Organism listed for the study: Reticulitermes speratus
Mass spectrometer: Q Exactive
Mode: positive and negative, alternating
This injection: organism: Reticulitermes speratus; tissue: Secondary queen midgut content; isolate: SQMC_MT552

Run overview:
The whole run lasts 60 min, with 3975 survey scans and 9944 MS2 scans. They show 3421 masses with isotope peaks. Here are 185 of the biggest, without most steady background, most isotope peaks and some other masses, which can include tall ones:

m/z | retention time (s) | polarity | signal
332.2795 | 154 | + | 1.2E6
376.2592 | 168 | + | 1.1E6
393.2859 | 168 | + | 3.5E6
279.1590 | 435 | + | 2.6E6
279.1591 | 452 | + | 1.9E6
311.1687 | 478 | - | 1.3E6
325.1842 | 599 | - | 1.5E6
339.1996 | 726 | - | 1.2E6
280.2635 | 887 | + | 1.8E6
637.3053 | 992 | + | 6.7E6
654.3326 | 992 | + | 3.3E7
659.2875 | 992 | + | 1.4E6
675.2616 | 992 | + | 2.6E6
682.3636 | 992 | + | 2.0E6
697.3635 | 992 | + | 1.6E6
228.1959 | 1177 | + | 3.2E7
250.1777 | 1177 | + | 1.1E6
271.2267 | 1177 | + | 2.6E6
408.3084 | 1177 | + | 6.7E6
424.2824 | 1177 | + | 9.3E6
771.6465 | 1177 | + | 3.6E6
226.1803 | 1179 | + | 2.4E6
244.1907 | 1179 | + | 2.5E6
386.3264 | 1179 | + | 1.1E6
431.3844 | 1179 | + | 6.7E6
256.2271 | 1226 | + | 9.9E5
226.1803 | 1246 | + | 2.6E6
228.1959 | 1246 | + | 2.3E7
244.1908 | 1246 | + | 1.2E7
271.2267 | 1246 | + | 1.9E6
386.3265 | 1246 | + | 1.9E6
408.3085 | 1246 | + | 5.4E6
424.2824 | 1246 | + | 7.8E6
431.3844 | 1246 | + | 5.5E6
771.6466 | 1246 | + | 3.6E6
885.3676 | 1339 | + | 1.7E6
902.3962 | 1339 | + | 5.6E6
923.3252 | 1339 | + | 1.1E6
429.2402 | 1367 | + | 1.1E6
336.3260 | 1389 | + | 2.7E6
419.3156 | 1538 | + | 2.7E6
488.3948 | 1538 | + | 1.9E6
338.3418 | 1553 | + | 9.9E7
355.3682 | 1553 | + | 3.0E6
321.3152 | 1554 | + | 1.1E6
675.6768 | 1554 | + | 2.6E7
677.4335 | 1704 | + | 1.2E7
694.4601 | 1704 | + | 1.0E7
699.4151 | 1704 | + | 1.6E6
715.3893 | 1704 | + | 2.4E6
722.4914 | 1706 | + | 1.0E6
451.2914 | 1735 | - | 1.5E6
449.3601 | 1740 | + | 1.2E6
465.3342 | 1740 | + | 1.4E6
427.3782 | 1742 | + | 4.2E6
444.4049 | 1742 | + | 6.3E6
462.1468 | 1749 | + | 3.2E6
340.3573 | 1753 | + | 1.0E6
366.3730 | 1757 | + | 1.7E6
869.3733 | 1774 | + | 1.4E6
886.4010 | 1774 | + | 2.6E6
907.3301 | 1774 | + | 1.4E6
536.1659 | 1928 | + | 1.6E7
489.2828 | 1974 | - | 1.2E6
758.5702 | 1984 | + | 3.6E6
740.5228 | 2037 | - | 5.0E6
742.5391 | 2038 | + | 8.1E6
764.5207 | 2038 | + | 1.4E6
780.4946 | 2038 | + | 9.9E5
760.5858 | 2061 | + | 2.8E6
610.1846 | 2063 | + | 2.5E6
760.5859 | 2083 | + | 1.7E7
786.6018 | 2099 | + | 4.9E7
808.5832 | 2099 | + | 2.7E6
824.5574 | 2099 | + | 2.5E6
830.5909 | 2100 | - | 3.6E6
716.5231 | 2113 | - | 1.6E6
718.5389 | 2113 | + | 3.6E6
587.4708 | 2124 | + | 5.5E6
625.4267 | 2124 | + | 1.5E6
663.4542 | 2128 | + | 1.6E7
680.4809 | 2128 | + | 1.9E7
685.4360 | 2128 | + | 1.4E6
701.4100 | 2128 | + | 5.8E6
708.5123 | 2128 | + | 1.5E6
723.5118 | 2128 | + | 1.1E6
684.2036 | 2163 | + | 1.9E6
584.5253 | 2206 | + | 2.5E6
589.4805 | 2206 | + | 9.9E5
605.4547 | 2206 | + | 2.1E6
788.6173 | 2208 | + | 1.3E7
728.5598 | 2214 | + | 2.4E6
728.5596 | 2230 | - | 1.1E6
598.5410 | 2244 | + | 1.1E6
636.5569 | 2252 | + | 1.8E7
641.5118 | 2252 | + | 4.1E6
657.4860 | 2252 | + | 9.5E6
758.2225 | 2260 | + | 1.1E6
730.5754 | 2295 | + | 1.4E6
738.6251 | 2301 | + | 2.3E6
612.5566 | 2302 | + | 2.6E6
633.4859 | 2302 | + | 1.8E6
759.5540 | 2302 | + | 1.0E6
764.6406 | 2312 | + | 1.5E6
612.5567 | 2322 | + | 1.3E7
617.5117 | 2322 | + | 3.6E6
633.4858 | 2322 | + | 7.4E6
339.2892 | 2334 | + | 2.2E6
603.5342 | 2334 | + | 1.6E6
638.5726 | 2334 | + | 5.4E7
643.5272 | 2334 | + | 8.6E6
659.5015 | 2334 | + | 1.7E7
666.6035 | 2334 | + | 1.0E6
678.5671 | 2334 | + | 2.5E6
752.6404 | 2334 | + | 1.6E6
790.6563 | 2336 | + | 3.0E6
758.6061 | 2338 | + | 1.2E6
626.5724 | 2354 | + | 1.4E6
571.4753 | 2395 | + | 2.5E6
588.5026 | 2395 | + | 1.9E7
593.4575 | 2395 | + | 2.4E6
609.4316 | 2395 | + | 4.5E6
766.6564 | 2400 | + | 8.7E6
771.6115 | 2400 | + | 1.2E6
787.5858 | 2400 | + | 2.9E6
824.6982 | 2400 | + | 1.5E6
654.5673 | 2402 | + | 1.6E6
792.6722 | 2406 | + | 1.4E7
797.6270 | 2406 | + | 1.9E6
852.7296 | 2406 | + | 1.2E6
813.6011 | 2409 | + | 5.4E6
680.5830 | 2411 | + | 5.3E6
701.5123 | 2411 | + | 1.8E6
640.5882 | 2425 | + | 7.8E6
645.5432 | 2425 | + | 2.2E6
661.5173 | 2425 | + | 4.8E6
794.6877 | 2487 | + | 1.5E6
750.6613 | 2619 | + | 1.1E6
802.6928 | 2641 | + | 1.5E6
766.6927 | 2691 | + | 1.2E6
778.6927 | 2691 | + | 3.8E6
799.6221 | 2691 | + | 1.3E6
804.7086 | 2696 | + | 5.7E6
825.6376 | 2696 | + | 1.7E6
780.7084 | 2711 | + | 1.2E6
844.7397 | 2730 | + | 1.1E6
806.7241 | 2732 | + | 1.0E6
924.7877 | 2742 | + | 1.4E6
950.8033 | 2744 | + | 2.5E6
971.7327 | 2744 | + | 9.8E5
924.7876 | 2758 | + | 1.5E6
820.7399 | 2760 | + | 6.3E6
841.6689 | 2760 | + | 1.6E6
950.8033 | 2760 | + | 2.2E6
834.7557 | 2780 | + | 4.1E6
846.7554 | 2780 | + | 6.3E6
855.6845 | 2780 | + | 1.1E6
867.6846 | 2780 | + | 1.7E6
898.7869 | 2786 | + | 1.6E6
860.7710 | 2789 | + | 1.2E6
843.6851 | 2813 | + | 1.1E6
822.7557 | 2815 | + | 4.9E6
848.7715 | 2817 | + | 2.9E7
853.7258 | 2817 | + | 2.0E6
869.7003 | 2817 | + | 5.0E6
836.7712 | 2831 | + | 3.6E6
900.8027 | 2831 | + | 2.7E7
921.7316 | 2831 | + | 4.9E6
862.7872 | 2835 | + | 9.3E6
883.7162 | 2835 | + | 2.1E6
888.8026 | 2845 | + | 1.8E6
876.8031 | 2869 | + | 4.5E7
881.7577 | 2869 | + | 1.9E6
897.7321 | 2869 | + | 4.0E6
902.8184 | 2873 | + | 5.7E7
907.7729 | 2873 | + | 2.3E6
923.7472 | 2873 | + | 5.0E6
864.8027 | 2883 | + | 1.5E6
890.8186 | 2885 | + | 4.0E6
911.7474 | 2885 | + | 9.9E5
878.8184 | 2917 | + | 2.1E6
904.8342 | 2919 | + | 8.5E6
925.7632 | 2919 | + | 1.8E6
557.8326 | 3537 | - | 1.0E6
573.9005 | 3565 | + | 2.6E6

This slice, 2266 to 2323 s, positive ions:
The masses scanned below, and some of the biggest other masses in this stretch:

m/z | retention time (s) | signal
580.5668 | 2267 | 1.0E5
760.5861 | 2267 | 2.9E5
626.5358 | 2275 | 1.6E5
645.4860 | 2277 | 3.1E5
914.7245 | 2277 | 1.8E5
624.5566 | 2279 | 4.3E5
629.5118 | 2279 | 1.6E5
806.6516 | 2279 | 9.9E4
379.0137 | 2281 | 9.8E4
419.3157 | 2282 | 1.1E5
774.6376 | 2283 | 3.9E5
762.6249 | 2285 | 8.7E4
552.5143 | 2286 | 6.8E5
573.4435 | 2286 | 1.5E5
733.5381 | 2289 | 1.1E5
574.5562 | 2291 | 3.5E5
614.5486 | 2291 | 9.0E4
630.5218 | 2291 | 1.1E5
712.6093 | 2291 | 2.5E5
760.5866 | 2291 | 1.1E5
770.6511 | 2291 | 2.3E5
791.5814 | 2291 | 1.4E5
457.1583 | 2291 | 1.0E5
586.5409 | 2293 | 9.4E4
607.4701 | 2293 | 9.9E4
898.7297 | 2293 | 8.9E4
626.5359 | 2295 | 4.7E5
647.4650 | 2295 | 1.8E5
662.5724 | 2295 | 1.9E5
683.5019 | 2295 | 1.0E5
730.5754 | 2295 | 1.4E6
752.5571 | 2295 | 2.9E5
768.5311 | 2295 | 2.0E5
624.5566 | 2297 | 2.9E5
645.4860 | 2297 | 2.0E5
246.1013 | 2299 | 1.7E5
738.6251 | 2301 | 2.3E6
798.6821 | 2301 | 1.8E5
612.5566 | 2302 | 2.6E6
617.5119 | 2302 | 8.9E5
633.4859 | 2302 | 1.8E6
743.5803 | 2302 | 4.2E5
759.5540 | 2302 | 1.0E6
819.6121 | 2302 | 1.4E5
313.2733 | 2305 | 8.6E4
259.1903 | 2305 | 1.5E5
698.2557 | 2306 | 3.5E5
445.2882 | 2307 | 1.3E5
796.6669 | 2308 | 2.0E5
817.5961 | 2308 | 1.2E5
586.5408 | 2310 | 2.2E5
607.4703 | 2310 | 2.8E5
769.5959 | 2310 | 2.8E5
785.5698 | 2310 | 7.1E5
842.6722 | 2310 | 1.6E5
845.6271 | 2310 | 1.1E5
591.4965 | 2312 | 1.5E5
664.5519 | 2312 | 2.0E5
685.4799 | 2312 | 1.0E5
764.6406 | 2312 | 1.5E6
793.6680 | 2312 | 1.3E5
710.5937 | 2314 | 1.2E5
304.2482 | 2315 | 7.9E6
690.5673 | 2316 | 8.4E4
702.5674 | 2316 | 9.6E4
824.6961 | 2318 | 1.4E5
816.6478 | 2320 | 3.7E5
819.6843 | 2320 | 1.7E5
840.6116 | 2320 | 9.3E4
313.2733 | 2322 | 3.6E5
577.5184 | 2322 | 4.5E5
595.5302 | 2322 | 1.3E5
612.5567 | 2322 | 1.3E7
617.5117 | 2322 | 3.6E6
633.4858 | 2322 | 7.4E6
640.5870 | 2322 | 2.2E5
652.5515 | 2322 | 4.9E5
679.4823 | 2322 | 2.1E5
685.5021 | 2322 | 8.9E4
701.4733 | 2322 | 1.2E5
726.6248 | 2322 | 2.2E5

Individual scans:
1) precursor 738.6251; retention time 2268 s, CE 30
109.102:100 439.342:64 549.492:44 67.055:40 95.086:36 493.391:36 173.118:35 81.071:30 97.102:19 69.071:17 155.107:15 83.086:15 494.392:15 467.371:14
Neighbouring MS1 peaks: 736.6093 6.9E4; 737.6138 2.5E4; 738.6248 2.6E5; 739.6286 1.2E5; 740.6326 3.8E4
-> Tentative composition C44H84NO7+.
Assigned peaks: 67.055: C5H7+ | 69.071: C5H9+ | 81.071: C6H9+ | 83.086: C6H11+ | 95.086: C7H11+ | 97.102: C7H13+ | 109.102: C8H13+ | 155.107: C9H15O2+ | 173.118: C9H17O3+ | 493.391: C30H53O5+

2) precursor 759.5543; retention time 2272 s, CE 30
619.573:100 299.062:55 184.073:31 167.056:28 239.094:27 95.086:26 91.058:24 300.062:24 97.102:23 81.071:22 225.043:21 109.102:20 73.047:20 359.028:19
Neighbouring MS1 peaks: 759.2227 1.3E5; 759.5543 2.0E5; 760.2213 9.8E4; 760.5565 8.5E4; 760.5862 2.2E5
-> Appears at about the same time as scan 1, and together they fit one molecule, C44H80O7, as [M+NH4]+ there and [M+K]+ here. From this scan alone: No confident match or formula. The spectrum may be mixed.

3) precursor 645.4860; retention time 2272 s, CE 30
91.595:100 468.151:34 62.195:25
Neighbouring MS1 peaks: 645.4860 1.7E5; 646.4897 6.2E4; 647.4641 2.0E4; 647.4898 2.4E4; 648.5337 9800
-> The ion is C38H70KO5+. Another ion of the same compound would help confirm this. Much of the strong signal is not assigned to this ion.

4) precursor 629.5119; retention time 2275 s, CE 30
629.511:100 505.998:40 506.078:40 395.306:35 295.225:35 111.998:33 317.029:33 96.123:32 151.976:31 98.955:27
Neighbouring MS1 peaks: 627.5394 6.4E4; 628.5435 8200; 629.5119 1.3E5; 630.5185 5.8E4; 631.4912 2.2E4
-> Comes out with scan 3, and together they fit one molecule, C38H70O5, as [M+K]+ there and [M+Na]+ here. That would make the ion C38H70NaO5+.

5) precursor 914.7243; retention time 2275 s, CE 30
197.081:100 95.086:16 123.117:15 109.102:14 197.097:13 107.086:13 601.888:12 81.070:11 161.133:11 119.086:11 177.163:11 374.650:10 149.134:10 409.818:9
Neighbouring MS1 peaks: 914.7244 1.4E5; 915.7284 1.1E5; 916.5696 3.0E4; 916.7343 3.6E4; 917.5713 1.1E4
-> Not annotated.

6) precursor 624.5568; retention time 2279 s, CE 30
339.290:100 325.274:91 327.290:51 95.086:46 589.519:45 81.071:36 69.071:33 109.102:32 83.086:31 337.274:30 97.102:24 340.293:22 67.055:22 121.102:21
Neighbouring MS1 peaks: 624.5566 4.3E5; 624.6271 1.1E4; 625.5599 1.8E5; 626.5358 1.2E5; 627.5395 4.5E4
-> Elutes with scan 3, and the two masses fit one molecule, C38H70O5, as [M+K]+ there and [M+NH4]+ here. Fragments are those of a diacylglycerol. Mass fits DG 35:2, C38H70O5, as [M+NH4]+. Sum composition; the individual chains are not resolved.
Assigned peaks: 67.055: C5H7+ | 69.071: C5H9+ | 81.071: C6H9+ | 83.086: C6H11+ | 95.086: C7H11+ | 97.102: C7H13+ | 109.102: C8H13+ | 121.102: C9H13+ | 325.274: C20H37O3+ | 327.290: C20H39O3+ | 337.274: C21H37O3+ | 339.290: C21H39O3+ | 589.519: C38H69O4+ (loss of H2O + NH3)

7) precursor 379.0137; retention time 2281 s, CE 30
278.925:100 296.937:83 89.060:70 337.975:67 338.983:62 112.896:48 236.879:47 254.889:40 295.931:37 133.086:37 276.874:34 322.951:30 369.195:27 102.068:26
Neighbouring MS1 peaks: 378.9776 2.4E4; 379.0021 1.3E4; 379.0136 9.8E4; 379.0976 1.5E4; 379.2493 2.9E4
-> Likely inorganic or metal-containing ion. (p = 0.80)

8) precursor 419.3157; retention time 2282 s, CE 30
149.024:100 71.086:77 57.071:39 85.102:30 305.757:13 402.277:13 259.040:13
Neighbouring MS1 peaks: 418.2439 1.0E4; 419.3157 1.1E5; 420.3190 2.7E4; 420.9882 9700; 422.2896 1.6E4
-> Ion C26H43O4+, likely [M+H]+ of C26H42O4; structure open. (p = 0.97). Likely class: Benzene and substituted derivatives.
Assigned peaks: 57.071: C4H9+ | 71.086: C5H11+ | 85.102: C6H13+ | 149.024: C8H5O3+

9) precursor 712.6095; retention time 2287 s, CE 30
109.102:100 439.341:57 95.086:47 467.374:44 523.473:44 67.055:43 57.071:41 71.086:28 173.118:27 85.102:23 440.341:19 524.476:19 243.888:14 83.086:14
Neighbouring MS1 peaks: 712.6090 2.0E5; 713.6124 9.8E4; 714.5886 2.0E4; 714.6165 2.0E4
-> Tentative composition C42H82NO7+.
Assigned peaks: 57.071: C4H9+ | 67.055: C5H7+ | 71.086: C5H11+ | 83.086: C6H11+ | 85.102: C6H13+ | 95.086: C7H11+ | 109.102: C8H13+ | 173.118: C9H17O3+ | 467.374: C28H51O5+ | 523.473: C33H63O4+

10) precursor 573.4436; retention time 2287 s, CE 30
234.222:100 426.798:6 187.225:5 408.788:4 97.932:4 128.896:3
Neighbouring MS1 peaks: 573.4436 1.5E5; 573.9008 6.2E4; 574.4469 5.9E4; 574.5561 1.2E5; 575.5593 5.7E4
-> The ion is C38H62KO+. Another ion of the same compound would help confirm this. Much of the strong signal is not assigned to this ion.

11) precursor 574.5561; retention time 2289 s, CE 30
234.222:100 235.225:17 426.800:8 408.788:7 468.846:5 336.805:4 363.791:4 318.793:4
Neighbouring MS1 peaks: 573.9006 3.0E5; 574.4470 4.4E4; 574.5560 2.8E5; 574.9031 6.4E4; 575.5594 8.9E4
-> Formula candidates: C38H72NO2+ 0.39. The spectrum may be mixed.

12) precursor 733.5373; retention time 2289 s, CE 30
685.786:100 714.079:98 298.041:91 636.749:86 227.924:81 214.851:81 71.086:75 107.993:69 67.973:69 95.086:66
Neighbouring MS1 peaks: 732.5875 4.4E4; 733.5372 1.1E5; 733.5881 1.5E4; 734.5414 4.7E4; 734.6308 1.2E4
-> The ion is C42H78KO7+. Another ion of the same compound would help confirm this. Much of the strong signal is not assigned to this ion.

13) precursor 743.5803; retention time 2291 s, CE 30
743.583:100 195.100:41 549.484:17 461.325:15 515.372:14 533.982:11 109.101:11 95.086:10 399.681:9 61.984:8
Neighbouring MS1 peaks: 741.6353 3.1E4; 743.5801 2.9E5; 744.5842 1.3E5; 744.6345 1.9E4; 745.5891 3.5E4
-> This mass peaks at the same time as that of scan 1, and the two masses fit one molecule, C44H80O7, as [M+NH4]+ there and [M+Na]+ here. The ion is then C44H80NaO7+.
Assigned peaks: 95.086: C7H11+ | 109.101: C8H13+ | 195.100: C9H16NaO3+ | 461.325: C26H46NaO5+ | 515.372: C30H52NaO5+ | 743.583: C44H80NaO7+ precursor

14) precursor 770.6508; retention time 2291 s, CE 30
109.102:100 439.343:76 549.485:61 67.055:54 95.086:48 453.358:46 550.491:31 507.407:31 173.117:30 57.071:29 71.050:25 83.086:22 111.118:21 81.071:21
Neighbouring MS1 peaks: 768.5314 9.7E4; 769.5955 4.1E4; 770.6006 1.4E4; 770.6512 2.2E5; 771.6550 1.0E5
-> Tentative composition C45H88NO8+. (p = 0.56).
Assigned peaks: 57.071: C4H9+ | 67.055: C5H7+ | 71.050: C4H7O+ | 81.071: C6H9+ | 83.086: C6H11+ | 95.086: C7H11+ | 109.102: C8H13+ | 111.118: C8H15+ | 173.117: C9H17O3+ | 439.343: C26H47O5+ | 453.358: C27H49O5+

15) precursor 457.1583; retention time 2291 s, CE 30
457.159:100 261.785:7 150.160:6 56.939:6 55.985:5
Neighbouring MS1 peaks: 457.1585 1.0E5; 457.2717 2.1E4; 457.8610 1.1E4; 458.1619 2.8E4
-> Tentative composition C21H26N2NaO8+. Another ion of the same compound would help confirm this.

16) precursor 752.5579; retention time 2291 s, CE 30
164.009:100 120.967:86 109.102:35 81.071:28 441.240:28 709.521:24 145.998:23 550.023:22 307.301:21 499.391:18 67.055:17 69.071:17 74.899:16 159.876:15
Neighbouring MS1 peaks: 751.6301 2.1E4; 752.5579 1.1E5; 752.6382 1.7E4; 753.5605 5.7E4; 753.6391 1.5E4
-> Ion C41H80NNaO7P+, likely [M+Na]+ of C41H80NO7P; structure open. (p = 0.82). Likely class: Glycerophospholipids.
Assigned peaks: 67.055: C5H7+ | 69.071: C5H9+ | 81.071: C6H9+ | 109.102: C8H13+ | 145.998: C2H6NNaO3P+ | 164.009: C2H8NNaO4P+ | 307.301: C21H39O+ | 441.240: C21H39NaO6P+

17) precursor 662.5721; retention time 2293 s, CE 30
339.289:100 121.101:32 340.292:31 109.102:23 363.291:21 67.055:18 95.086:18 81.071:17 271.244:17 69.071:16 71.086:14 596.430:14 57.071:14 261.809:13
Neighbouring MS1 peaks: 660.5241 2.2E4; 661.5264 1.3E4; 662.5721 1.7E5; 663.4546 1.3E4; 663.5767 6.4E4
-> The ion is C41H76NO5+. A better scan would help confirm this. (p = 0.98).
Assigned peaks: 57.071: C4H9+ | 67.055: C5H7+ | 69.071: C5H9+ | 71.086: C5H11+ | 81.071: C6H9+ | 95.086: C7H11+ | 109.102: C8H13+ | 121.101: C9H13+ | 271.244: C20H31+ | 363.291: C23H39O3+

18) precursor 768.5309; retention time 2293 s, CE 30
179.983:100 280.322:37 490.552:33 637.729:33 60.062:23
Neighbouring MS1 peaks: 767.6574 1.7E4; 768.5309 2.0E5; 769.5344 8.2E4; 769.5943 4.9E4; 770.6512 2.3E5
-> Elutes with scan 16, and the two masses fit one molecule, C41H80NO7P, as [M+Na]+ there and [M+K]+ here. The ion is then C41H80KNO7P+.

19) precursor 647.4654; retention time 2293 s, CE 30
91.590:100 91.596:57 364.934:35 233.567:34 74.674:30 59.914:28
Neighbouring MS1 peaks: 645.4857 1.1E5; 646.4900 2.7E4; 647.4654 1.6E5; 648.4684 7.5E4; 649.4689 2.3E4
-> The ion is C37H68KO6+. Another ion of the same compound would help confirm this. Much of the strong signal is not assigned to this ion.

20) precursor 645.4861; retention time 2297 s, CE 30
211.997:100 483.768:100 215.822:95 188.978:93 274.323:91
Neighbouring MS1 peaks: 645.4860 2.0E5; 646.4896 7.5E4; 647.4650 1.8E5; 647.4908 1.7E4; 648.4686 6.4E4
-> The ion is C38H70KO5+. Another ion of the same compound would help confirm this. Much of the strong signal is not assigned to this ion.

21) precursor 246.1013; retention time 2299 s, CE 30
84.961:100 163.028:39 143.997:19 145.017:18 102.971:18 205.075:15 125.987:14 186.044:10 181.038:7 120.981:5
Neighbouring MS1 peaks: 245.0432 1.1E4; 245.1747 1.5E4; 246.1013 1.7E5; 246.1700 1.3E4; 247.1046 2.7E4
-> Likely calcium adduct ion: CaC9H20NO4+. (p = 0.85)

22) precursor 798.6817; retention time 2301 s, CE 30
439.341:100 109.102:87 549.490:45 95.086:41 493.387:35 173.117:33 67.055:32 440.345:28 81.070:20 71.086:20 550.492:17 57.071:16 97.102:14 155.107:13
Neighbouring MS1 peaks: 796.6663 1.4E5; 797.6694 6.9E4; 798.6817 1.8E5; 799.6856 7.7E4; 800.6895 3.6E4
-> The ion is C47H92NO8+. (p = 0.95).
Assigned peaks: 57.071: C4H9+ | 67.055: C5H7+ | 71.086: C5H11+ | 81.070: C6H9+ | 95.086: C7H11+ | 97.102: C7H13+ | 109.102: C8H13+ | 155.107: C9H15O2+ | 173.117: C9H17O3+ | 549.490: C35H65O4+

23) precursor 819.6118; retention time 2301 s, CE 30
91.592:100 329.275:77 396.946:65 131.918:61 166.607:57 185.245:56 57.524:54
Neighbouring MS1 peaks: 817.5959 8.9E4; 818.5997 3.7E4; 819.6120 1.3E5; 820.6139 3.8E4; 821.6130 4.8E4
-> The ion is C47H88KO8+. Another ion of the same compound would help confirm this. Much of the strong signal is not assigned to this ion.

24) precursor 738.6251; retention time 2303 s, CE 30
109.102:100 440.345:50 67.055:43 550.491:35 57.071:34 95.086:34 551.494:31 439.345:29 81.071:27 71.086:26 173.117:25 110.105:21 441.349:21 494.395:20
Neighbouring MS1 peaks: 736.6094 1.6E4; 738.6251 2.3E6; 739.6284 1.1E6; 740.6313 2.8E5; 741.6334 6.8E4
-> The ion is C44H84NO7+. (p = 0.93). Likely class: Glycerolipids. A better scan would help confirm this.
Assigned peaks: 57.071: C4H9+ | 67.055: C5H7+ | 71.086: C5H11+ | 81.071: C6H9+ | 95.086: C7H11+ | 109.102: C8H13+ | 173.117: C9H17O3+

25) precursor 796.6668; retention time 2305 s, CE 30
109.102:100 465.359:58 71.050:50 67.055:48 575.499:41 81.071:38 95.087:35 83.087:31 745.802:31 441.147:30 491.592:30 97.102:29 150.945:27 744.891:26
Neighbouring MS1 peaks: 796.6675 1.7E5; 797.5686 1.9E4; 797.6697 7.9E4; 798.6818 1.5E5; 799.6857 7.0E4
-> Unassigned.

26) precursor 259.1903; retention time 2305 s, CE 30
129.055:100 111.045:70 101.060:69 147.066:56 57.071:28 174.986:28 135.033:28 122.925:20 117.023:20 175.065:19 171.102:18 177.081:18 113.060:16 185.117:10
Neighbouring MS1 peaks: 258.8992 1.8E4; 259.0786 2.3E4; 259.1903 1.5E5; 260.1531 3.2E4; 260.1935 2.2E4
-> [M+H]+ of C14H26O4; best candidate, uncertain: dibutyladipate, CCCCOC(=O)CCCCC(=O)OCCCC. (p = 0.54). Likely class: Fatty Acyls.
Assigned peaks: 57.071: C4H9+ | 101.060: C5H9O2+ | 111.045: C6H7O2+ | 113.060: C6H9O2+ | 129.055: C6H9O3+ | 147.066: C6H11O4+ | 171.102: C9H15O3+ (loss of C5H12O) | 185.117: C10H17O3+ (loss of C4H10O)
Chance of each structure for C14H26O4 [M+H]+: 0.54 dibutyladipate, CCCCOC(=O)CCCCC(=O)OCCCC | 0.19 Diisobutyl adipate, CC(C)COC(=O)CCCCC(=O)OCC(C)C | 0.27 none of these

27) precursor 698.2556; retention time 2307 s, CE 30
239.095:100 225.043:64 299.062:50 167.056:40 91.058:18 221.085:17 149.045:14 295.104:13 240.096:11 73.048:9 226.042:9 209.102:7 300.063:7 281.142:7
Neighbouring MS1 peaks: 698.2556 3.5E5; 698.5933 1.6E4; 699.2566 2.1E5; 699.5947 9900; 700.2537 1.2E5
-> Likely siloxane background ion. (p = 0.95)

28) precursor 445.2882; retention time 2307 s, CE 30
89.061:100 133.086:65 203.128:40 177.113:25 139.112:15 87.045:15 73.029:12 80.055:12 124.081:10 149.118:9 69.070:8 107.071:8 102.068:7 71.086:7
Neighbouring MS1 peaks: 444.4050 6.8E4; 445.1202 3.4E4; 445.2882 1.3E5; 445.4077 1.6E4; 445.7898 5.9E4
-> Unknown.

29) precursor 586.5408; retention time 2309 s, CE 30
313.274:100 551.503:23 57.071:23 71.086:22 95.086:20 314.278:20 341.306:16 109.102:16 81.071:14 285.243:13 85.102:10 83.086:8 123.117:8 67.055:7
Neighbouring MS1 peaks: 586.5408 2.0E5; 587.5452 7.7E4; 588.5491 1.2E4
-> Fragments are those of a diacylglycerol. Mass fits DG 16:0_16:0, C35H68O5, as [M+NH4]+. Branching and the place of the chain on the backbone are not determined.
Assigned peaks: 57.071: C4H9+ | 67.055: C5H7+ | 71.086: C5H11+ | 81.071: C6H9+ | 83.086: C6H11+ | 85.102: C6H13+ | 95.086: C7H11+ | 109.102: C8H13+ | 123.117: C9H15+ | 285.243: C17H33O3+ | 341.306: C21H41O3+

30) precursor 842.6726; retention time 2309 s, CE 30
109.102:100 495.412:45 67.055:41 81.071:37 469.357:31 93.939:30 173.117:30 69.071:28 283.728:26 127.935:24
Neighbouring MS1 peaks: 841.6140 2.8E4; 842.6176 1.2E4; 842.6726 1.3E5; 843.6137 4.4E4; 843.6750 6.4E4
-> Unassigned.

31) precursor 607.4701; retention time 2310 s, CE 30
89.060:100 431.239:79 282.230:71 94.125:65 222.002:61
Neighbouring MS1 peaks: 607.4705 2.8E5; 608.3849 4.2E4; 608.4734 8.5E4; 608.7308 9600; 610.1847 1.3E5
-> Appears at about the same time as scan 29, and the two masses fit one molecule, C35H68O5, as [M+NH4]+ there and [M+K]+ here. The ion is then C35H68KO5+.

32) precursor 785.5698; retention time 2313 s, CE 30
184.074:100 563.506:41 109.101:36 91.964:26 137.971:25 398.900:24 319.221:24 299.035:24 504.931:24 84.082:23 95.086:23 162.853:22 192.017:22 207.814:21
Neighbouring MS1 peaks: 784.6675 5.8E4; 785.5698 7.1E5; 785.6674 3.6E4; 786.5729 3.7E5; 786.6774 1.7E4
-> No confident match or formula.

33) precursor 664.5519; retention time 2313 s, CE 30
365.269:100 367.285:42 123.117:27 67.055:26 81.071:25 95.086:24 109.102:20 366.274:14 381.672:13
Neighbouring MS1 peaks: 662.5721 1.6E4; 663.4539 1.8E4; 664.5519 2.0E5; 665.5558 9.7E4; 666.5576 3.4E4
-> Formula candidates: C40H74NO6+ 0.57. Under C40H74NO6+: fragments: 367.285 C22H39O4+, 365.269 C22H37O4+, 123.117 C9H15+, 109.102 C8H13+, 95.086 C7H11+, 81.071 C6H9+, 67.055 C5H7+.

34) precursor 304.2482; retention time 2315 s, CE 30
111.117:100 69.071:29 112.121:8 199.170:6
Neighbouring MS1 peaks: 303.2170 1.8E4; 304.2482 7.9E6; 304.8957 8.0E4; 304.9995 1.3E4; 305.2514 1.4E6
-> Likely 2,2,4-Trimethyl-1,3-pentadienol diisobutyrate, CC(C)C(=O)OCC(C)(C)C(OC(=O)C(C)C)C(C)C (C16H30O4, [M+NH4]+). (p = 0.87). Likely class: Carboxylic acids and derivatives.
Assigned peaks: 69.071: C5H9+ | 111.117: C8H15+ | 199.170: C12H23O2+
Chance of each structure for C16H30O4 [M+NH4]+: 0.87 2,2,4-Trimethyl-1,3-pentadienol diisobutyrate, CC(C)C(=O)OCC(C)(C)C(OC(=O)C(C)C)C(C)C | 0.04 (3-butanoyloxy-2,2,4-trimethylpentyl) butanoate, CCCC(=O)OCC(C)(C)C(OC(=O)CCC)C(C)C | 0.09 none of these

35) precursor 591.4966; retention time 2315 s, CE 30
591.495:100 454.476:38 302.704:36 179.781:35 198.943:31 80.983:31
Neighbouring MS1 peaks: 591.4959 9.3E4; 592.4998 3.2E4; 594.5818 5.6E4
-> Appears at about the same time as scan 29, and the two masses fit one molecule, C35H68O5, as [M+NH4]+ there and [M+Na]+ here. So this ion is probably C35H68NaO5+.

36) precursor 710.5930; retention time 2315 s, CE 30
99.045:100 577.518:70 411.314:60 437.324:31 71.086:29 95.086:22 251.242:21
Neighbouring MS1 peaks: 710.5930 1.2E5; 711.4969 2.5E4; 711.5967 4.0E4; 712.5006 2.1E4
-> Ion C42H80NO7+, likely [M+NH4]+ of C42H76O7; structure open.

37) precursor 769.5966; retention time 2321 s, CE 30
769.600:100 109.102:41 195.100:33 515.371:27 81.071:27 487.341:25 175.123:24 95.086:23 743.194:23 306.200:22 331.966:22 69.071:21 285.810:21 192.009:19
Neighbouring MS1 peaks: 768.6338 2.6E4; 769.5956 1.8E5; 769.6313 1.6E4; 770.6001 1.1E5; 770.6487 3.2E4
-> Tentative composition C46H82NaO7+.
Assigned peaks: 69.071: C5H9+ | 81.071: C6H9+ | 95.086: C7H11+ | 109.102: C8H13+ | 195.100: C9H16NaO3+ | 306.200: C22H26O+• | 487.341: C28H48NaO5+ | 515.371: C30H52NaO5+ | 769.600: C46H82NaO7+ precursor

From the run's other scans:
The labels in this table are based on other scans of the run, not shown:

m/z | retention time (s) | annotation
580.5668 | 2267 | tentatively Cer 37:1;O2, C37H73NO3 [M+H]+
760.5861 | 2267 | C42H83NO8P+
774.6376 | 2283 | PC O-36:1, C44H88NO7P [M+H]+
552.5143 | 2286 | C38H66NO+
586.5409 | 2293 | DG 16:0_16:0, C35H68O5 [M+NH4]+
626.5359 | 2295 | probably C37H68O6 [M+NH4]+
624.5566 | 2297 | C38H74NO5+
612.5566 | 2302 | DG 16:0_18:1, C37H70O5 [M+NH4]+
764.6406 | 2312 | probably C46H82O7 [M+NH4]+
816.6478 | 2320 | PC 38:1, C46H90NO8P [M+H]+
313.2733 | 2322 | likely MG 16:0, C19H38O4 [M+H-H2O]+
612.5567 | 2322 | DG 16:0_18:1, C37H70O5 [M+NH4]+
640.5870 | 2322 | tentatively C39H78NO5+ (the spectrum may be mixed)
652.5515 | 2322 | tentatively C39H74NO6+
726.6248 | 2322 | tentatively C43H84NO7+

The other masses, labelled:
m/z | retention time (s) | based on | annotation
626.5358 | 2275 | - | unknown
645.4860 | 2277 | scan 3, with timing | probably [M+K]+ of the molecule that gives 624.5566 (DG 35:2)
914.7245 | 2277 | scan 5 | unknown
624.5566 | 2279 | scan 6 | DG 35:2, C38H70O5 [M+NH4]+
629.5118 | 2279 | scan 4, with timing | probably [M+Na]+ of the molecule that gives 624.5566 (DG 35:2)
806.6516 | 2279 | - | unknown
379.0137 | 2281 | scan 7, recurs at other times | probably an inorganic or metal-containing ion (perhaps background, or a peak's tail)
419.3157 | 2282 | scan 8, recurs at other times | probably C26H42O4 [M+H]+ (perhaps background, or a peak's tail)
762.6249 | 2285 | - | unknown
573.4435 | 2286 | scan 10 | probably C38H62KO+ (the spectrum may be mixed)
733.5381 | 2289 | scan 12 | probably C42H78KO7+ (the spectrum may be mixed)
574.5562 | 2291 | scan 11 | unknown
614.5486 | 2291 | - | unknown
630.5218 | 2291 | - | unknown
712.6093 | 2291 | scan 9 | tentatively C42H82NO7+
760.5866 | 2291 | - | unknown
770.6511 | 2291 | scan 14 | tentatively C45H88NO8+
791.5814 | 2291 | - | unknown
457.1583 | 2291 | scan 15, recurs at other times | tentatively C21H26N2NaO8+ (perhaps background, or a peak's tail)
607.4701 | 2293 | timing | probably [M+K]+ of the molecule that gives 586.5409 (DG 16:0_16:0)
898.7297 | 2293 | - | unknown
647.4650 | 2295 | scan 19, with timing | probably [M+K]+ of the molecule that gives 626.5359 (C37H68O6)
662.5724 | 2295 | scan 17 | probably C41H76NO5+
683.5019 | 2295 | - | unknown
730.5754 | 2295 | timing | probably [M+H]+ of the molecule that gives 752.5571 (C41H80NO7P)
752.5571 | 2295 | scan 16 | probably C41H80NO7P [M+Na]+
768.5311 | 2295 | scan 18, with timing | probably [M+K]+ of the molecule that gives 752.5571 (C41H80NO7P)
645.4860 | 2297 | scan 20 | probably C38H70KO5+ (the spectrum may be mixed)
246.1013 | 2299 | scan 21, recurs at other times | probably a calcium adduct ion (perhaps background, or a peak's tail)
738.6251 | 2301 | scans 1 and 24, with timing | probably [M+NH4]+ of the molecule that gives 743.5803 (tentatively C44H80O7)
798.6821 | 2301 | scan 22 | C47H92NO8+
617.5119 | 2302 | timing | probably [M+Na]+ of the molecule that gives 612.5566 (DG 16:0_18:1)
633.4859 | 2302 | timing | probably [M+K]+ of the molecule that gives 612.5566 (DG 16:0_18:1)
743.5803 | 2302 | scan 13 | tentatively C44H80NaO7+, which with 738.6251 and 759.5540 fits [M+Na]+ of C44H80O7
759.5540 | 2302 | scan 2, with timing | probably [M+K]+ of the molecule that gives 743.5803 (tentatively C44H80O7)
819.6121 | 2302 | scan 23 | probably C47H88KO8+ (the spectrum may be mixed)
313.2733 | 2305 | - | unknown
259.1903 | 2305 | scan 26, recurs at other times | tentatively dibutyladipate, C14H26O4 [M+H]+, usually a lab contaminant (perhaps background, or a peak's tail)
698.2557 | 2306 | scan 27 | probably a siloxane background ion
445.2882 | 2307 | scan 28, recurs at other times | unknown (perhaps background, or a peak's tail)
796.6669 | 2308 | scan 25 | unknown
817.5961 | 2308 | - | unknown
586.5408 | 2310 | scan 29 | DG 16:0_16:0, C35H68O5 [M+NH4]+
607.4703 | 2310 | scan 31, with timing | probably [M+K]+ of the molecule that gives 586.5408 (DG 16:0_16:0)
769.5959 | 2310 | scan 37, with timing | probably [M+Na]+ of the molecule that gives 764.6406 (C46H82O7)
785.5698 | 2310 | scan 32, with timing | probably [M+K]+ of the molecule that gives 764.6406 (C46H82O7)
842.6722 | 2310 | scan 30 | unknown
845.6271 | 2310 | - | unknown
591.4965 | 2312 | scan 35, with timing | probably [M+Na]+ of the molecule that gives 586.5408 (DG 16:0_16:0)
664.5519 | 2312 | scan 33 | unknown
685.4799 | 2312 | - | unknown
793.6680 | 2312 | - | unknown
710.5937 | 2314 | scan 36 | probably C42H76O7 [M+NH4]+
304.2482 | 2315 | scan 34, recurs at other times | likely 2,2,4-Trimethyl-1,3-pentadienol diisobutyrate, C16H30O4 [M+NH4]+, usually a lab contaminant (perhaps background, or a peak's tail)
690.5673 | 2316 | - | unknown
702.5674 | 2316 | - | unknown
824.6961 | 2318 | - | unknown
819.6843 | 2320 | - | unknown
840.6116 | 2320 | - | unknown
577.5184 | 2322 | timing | probably [M+H-H2O]+ of the molecule that gives 612.5567 (DG 16:0_18:1)
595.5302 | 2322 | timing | probably [M+H]+ of the molecule that gives 612.5567 (DG 16:0_18:1)
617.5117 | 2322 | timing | probably [M+Na]+ of the molecule that gives 612.5567 (DG 16:0_18:1)
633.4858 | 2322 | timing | probably [M+K]+ of the molecule that gives 612.5567 (DG 16:0_18:1)
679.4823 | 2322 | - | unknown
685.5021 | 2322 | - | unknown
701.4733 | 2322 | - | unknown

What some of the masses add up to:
- At 2279 s, 3 masses probably come from one molecule, DG 35:2 (C38H70O5): 624.5566 [M+NH4]+, 629.5118 [M+Na]+ and 645.4860 [M+K]+.
- At 2293 s, 2 masses probably come from one molecule, DG 16:0_16:0 (C35H68O5): 586.5409 [M+NH4]+ and 607.4701 [M+K]+.
- At 2295 s, 3 masses probably come from one molecule, C41H80NO7P: 752.5571 [M+Na]+, 730.5754 [M+H]+ and 768.5311 [M+K]+.
- At 2295 s, 2 masses probably come from one molecule, C37H68O6: 626.5359 [M+NH4]+ and 647.4650 [M+K]+.
- At 2302 s, 3 masses probably come from one molecule, DG 16:0_18:1 (C37H70O5): 612.5566 [M+NH4]+, 617.5119 [M+Na]+ and 633.4859 [M+K]+.
- At 2302 s, 3 masses probably come from one molecule, C44H80O7: 743.5803 [M+Na]+, 738.6251 [M+NH4]+ and 759.5540 [M+K]+.
- At 2310 s, 3 masses probably come from one molecule, DG 16:0_16:0 (C35H68O5): 586.5408 [M+NH4]+, 591.4965 [M+Na]+ and 607.4703 [M+K]+.
- At 2312 s, 3 masses probably come from one molecule, C46H82O7: 764.6406 [M+NH4]+, 769.5959 [M+Na]+ and 785.5698 [M+K]+.
- At 2322 s, 5 masses probably come from one molecule, DG 16:0_18:1 (C37H70O5): 612.5567 [M+NH4]+, 595.5302 [M+H]+, 617.5117 [M+Na]+, 633.4858 [M+K]+ and 577.5184 [M+H-H2O]+.